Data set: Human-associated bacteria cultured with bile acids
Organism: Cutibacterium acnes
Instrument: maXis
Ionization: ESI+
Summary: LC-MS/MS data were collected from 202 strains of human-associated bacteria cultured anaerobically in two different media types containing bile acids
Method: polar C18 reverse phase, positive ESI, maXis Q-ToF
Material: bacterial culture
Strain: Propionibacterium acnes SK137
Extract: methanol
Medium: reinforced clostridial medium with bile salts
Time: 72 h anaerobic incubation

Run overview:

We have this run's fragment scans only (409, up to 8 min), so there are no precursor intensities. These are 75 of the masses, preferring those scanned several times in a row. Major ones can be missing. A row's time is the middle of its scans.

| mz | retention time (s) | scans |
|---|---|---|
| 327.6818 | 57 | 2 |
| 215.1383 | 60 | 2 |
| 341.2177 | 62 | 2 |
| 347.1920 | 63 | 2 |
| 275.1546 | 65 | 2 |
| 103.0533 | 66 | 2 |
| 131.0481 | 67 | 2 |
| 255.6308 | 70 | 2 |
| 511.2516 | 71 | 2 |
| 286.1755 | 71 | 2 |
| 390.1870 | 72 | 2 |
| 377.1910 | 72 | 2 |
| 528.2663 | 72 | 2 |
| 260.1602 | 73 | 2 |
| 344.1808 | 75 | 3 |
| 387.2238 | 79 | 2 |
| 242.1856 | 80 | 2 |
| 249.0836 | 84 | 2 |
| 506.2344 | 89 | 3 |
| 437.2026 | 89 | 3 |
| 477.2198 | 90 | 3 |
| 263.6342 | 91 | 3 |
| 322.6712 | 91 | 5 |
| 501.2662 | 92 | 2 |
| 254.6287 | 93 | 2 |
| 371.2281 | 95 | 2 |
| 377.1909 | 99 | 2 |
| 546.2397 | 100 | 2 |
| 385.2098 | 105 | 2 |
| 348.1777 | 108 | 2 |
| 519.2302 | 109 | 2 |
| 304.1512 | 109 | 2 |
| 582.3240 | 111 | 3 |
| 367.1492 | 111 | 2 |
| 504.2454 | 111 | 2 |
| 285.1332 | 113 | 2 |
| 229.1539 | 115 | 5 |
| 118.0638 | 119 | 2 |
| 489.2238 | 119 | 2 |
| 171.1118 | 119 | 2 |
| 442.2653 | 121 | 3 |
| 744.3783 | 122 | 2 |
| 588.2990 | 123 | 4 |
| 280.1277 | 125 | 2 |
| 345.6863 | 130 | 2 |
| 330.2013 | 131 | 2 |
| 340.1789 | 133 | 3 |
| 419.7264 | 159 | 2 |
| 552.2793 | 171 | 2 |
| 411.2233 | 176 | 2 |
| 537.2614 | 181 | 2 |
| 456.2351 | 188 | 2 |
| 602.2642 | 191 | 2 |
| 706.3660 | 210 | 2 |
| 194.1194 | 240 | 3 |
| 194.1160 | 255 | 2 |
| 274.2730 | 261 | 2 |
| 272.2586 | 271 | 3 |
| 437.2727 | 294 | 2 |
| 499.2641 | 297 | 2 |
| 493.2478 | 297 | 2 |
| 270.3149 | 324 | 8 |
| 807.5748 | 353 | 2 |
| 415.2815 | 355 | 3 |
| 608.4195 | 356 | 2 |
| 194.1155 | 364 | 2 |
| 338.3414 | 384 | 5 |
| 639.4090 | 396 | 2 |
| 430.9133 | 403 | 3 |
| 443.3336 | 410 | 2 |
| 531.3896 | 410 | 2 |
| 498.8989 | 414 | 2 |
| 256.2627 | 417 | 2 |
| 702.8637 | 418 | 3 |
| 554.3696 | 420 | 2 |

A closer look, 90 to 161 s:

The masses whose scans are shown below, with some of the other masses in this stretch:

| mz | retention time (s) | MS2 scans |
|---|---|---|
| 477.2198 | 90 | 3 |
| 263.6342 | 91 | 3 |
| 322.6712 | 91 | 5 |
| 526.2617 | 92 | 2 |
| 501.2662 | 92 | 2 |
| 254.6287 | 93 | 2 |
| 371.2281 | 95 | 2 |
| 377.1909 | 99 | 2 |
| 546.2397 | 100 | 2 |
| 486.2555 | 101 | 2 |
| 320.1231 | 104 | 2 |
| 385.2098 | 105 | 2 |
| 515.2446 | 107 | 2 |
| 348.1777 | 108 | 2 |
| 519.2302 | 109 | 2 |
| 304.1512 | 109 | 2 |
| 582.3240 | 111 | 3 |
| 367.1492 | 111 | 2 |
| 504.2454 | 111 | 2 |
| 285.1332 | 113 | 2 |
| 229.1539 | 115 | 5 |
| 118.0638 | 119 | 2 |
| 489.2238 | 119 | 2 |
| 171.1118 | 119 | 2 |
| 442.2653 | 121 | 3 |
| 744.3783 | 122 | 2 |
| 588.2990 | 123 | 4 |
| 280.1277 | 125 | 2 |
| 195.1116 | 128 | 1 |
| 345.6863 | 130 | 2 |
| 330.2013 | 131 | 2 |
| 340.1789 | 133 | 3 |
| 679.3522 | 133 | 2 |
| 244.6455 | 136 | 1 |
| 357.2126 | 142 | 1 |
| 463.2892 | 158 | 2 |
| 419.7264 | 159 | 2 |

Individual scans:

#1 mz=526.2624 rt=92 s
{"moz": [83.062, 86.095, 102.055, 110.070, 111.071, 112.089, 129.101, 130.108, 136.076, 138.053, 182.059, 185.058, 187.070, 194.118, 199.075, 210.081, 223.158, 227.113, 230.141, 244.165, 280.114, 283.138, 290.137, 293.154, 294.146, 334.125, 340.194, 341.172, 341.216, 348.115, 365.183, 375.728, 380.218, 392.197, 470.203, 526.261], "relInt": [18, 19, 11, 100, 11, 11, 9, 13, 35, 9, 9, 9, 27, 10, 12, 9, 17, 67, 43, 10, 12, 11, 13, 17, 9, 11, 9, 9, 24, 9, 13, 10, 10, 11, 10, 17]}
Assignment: Tentative composition C22H36N7O8+. This scan alone may not settle the call.
Peak formulas, by exact mass: 86.095 C5H12N+; 102.055 C4H8NO2+; 129.101 C6H13N2O+; 136.076 C8H10NO+; 187.070 C7H11N2O4+; 194.118 C11H16NO2+; 199.075 C13H11O2+; 223.158 C13H21NO2+•; 230.141 C12H16N5+; 244.165 C11H22N3O3+; 283.138 C11H23O8+; 340.194 C10H26N7O6+ (loss of C12H10O2); 341.172 C16H25N2O6+ (loss of C6H11N5O2); 348.115 C11H18N5O8+ (loss of C11H18N2); 365.183 C17H25N4O5+ (loss of C5H11N3O3); 392.197 C21H24N6O2+•; 526.261 precursor

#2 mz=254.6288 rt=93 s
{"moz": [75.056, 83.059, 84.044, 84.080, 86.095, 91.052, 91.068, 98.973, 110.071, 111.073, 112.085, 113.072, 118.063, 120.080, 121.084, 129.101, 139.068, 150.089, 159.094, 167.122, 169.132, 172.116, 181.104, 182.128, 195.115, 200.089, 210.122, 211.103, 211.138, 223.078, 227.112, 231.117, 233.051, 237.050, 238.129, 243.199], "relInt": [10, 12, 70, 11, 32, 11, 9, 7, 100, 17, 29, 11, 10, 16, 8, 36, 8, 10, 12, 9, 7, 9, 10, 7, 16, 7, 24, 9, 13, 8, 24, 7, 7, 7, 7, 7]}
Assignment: Unknown.

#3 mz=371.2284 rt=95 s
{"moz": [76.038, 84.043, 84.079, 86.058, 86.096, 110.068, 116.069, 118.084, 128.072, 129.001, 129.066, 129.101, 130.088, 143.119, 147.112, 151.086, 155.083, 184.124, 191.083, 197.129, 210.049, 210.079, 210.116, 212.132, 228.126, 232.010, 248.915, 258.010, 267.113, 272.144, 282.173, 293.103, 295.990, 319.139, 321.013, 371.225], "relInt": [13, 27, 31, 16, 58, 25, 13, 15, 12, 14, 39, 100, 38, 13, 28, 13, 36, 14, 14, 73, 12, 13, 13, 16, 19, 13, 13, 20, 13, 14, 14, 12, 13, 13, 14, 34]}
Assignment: The ion is C17H31N4O5+. This scan alone may not settle the call.

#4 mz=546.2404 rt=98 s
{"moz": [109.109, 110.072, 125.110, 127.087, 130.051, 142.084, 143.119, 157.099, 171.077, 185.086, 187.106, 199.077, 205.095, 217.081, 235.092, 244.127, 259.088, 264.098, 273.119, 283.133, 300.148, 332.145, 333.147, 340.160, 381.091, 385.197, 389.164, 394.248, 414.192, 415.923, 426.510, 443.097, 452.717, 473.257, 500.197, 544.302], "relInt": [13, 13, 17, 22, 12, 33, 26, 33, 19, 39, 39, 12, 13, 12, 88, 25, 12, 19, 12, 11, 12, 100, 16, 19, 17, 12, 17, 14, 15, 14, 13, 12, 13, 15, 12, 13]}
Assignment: Tentative composition C22H36N5O11+.
Peak formulas, by exact mass: 110.072 C5H8N3+; 127.087 C6H11N2O+; 130.051 C5H8NO3+; 171.077 C7H11N2O3+; 235.092 C8H15N2O6+; 259.088 C5H15N4O8+; 264.098 C12H14N3O4+; 283.133 C18H19O3+; 300.148 C20H18N3+; 332.145 C13H22N3O7+; 381.091 C11H17N4O11+ (loss of C11H19N); 385.197 C18H29N2O7+ (loss of C4H7N3O4); 394.248 C21H34N2O5+•; 414.192 C21H26N4O5+•; 500.197 C20H30N5O10+ (loss of C2H6O)

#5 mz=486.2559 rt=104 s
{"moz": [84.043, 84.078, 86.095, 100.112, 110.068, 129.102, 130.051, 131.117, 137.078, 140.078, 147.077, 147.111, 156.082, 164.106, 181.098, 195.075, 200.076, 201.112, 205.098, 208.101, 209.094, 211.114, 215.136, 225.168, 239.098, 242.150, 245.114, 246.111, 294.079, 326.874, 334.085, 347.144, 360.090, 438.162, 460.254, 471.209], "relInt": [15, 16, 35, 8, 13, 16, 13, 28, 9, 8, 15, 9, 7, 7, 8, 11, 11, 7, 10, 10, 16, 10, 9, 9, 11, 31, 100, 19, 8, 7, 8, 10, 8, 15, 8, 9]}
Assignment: Tentative composition C21H36N5O8+. This scan alone may not settle the call.
Peak formulas, by exact mass: 100.112 C6H14N+; 129.102 C6H13N2O+; 130.051 C5H8NO3+; 131.117 C6H15N2O+; 147.077 C5H11N2O3+; 181.098 C9H13N2O2+; 200.076 C5H14NO7+; 205.098 C11H13N2O2+; 209.094 C13H11N3+•; 239.098 C6H15N4O6+; 242.150 C11H20N3O3+; 245.114 C10H17N2O5+; 347.144 C14H23N2O8+ (loss of C7H13N3)

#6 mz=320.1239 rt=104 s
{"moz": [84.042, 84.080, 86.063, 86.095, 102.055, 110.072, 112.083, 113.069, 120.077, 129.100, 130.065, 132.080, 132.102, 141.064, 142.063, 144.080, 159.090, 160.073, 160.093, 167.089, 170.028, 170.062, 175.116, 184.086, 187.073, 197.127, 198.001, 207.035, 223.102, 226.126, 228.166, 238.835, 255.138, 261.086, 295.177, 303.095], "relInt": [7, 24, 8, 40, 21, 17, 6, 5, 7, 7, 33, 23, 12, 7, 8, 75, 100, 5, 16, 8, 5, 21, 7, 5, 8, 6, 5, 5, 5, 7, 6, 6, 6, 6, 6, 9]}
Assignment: The ion is C15H18N3O5+. This scan alone may not settle the call.

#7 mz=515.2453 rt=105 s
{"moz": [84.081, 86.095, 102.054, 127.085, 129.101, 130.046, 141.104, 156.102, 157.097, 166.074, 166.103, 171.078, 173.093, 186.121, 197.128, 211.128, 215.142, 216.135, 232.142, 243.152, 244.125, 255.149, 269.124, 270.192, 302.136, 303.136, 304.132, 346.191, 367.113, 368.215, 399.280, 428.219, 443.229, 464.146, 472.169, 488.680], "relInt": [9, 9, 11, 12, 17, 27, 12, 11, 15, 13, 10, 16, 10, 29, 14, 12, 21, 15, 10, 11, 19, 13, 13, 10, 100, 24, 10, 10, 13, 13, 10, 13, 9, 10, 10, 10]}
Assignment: Ion C21H35N6O9+, likely [M+H]+ of C21H34N6O9; structure open. This scan alone may not settle the call.
Peak formulas, by exact mass: 84.081 C5H10N+; 129.101 C6H13N2O+; 156.102 C8H14NO2+; 157.097 C7H13N2O2+; 166.074 C8H10N2O2+•; 173.093 C7H13N2O3+; 197.128 C10H17N2O2+; 211.128 C7H19N2O5+; 216.135 C9H18N3O3+; 244.125 C5H18N5O6+; 255.149 C16H19N2O+; 270.192 C12H24N5O2+; 303.136 C16H19N2O4+; 346.191 C20H22N6+•; 367.113 C16H19N2O8+ (loss of C5H16N4O); 368.215 C13H30N5O7+ (loss of C8H5NO2)
Chance of each structure for C21H34N6O9 [M+H]+: 17% CC(C)C(NC(=O)C(N)CC(N)=O)C(=O)N1CCCC1C(=O)NCC(=O)NC(CCC(=O)O)C(=O)O (in silico); 83% none of these

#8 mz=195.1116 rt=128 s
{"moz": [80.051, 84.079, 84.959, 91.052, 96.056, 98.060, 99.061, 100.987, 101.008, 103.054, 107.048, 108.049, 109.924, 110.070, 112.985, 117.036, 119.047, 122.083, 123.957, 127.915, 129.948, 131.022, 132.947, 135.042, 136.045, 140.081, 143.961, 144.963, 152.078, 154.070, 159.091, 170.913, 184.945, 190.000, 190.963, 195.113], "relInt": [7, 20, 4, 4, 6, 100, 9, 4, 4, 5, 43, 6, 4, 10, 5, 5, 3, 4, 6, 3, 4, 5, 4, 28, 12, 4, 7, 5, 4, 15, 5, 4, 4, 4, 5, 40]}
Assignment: The ion is C10H15N2O2+. This scan alone may not settle the call.

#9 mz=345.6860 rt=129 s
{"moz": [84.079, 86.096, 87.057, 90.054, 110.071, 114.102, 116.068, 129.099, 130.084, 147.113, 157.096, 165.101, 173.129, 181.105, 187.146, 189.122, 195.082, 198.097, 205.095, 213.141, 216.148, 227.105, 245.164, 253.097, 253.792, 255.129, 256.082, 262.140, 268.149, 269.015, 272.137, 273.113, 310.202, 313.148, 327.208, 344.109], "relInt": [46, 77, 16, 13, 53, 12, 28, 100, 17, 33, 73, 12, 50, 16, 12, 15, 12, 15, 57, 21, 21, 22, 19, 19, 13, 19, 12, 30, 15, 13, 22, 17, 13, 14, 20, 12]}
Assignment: Low-mass fragments fit 114.102 C5H12N3+, 110.071 C5H8N3+, 86.096 C5H12N+. Often a marker: 110.071 (histidine immonium), 86.096 (leucine or isoleucine immonium); isomers are possible.

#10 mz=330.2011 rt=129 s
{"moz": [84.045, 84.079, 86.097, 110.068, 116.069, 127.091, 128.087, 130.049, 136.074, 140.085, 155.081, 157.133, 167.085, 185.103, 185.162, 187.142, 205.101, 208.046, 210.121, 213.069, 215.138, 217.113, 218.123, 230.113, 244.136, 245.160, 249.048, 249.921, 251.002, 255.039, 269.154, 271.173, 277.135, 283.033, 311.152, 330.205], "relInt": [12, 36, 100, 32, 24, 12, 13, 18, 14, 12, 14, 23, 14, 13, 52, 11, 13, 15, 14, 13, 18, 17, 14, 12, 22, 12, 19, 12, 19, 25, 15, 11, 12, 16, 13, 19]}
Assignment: Tentative composition C15H28N3O5+. This scan alone may not settle the call.

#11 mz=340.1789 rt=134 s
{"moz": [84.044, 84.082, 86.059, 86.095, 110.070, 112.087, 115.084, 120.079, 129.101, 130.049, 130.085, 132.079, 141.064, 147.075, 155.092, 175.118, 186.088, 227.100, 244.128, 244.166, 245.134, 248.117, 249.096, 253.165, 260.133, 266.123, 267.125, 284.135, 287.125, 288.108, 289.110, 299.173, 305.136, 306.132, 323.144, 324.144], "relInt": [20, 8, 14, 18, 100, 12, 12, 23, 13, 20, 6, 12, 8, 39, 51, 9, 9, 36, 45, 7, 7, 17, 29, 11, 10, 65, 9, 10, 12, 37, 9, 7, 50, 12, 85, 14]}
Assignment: Tentative composition C18H22N5O2+. This scan alone may not settle the call. Much of the strong signal is not assigned to this ion.

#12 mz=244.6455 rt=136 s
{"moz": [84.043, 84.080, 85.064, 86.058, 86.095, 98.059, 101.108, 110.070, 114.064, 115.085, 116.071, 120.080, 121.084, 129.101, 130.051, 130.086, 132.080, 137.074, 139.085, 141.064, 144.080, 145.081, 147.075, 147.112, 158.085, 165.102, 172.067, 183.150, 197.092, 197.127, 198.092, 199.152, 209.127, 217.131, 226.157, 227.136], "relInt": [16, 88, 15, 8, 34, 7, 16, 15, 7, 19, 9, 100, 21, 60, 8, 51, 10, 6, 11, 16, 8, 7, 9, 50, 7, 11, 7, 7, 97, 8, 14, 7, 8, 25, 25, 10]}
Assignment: Not annotated.

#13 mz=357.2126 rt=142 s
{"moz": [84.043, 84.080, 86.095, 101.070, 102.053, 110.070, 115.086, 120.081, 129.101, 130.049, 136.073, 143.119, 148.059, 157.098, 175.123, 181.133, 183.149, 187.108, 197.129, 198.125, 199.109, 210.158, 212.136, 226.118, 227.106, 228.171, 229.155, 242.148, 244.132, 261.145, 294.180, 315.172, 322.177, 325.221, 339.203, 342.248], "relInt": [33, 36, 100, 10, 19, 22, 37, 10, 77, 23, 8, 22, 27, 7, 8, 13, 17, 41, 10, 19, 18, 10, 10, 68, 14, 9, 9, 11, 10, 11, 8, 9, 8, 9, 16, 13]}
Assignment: Ion C16H29N4O5+, likely [M+H]+ of C16H28N4O5; structure open.
Peak formulas, by exact mass: 84.080 C5H10N+; 115.086 C5H11N2O+; 120.081 C8H10N+; 130.049 C5H8NO3+; 157.098 C7H13N2O2+; 175.123 C11H15N2+ (loss of C5H14N2O5); 181.133 C10H17N2O+ (loss of C6H12N2O4); 183.149 C10H19N2O+ (loss of C6H10N2O4); 187.108 C8H15N2O3+ (loss of C8H14N2O2); 197.129 C10H17N2O2+ (loss of C6H12N2O3); 199.109 C9H15N2O3+ (loss of C7H14N2O2); 226.118 C10H16N3O3+ (loss of C6H13NO2); 228.171 C11H22N3O2+ (loss of C5H7NO3); 229.155 C11H21N2O3+ (loss of C5H8N2O2); 244.132 C15H18NO2+; 261.145 C11H21N2O5+ (loss of C5H8N2); 294.180 C15H24N3O3+ (loss of CH5NO2); 322.177 C16H24N3O4+ (loss of H2O + NH3); 339.203 C16H27N4O4+ (loss of H2O)

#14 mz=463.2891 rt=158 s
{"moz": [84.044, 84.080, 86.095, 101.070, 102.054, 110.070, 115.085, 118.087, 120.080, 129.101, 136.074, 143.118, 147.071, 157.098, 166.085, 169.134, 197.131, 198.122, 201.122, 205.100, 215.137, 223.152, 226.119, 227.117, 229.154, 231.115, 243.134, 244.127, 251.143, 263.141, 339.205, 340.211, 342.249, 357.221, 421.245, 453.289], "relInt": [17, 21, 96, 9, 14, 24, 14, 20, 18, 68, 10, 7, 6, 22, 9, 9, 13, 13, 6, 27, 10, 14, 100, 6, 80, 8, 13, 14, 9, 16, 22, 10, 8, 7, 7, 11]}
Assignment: Low-mass fragments fit 169.134 C9H17N2O+, 143.118 C7H15N2O+, 120.080 C8H10N+, 118.087 C5H12NO2+, 102.054 C4H8NO2+, 101.070 C4H9N2O+, 84.080 C5H10N+, 84.044 C4H6NO+. Often a marker: 120.080 (phenylalanine immonium), 84.080 (lysine or pipecolate immonium), 84.044 (glutamate or glutamine fragment); isomers are possible.

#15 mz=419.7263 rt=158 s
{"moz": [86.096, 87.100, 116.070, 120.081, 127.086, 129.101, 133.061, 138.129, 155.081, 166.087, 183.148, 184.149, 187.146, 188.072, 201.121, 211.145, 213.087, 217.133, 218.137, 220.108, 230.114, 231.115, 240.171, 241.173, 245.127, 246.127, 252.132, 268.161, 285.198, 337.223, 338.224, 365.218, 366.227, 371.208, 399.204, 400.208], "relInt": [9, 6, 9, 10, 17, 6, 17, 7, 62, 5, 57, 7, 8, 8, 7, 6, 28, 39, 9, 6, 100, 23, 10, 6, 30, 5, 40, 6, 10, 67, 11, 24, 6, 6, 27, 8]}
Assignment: Low-mass fragments fit 120.081 C8H10N+, 116.070 C5H10NO2+, 86.096 C5H12N+.

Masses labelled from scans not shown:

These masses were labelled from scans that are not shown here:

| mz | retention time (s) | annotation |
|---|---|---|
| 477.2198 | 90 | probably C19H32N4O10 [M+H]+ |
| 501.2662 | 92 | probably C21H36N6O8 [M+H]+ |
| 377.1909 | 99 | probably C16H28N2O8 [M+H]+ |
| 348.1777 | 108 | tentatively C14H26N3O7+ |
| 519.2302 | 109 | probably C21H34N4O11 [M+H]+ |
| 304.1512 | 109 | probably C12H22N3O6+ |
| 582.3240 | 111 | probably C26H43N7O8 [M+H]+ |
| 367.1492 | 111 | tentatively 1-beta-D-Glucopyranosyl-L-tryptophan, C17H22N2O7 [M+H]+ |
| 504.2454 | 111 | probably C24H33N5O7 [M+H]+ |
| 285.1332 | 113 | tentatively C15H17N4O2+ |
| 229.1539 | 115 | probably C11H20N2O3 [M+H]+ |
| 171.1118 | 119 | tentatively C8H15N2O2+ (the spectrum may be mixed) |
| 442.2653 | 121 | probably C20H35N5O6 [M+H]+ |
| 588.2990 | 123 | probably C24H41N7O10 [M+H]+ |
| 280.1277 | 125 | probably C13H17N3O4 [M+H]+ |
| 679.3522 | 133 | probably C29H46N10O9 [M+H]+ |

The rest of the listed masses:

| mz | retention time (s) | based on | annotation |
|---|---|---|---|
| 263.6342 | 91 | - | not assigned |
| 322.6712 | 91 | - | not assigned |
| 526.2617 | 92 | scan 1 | tentatively C22H36N7O8+ |
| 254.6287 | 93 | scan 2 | not assigned |
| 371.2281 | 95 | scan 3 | probably C17H31N4O5+ |
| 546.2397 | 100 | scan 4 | tentatively C22H36N5O11+ |
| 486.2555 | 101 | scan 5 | tentatively C21H36N5O8+ |
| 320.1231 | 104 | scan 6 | probably C15H18N3O5+ |
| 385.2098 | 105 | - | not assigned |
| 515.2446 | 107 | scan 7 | probably C21H34N6O9 [M+H]+ |
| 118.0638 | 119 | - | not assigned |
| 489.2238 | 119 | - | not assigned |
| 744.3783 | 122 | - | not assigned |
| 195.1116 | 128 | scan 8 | probably C10H15N2O2+ |
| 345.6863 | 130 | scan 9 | not assigned |
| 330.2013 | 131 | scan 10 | tentatively C15H28N3O5+ |
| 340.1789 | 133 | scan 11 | tentatively C18H22N5O2+ (the spectrum may be mixed) |
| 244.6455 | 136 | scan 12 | not assigned |
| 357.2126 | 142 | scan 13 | probably C16H28N4O5 [M+H]+ |
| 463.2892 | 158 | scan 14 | not assigned |
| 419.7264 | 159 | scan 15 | not assigned |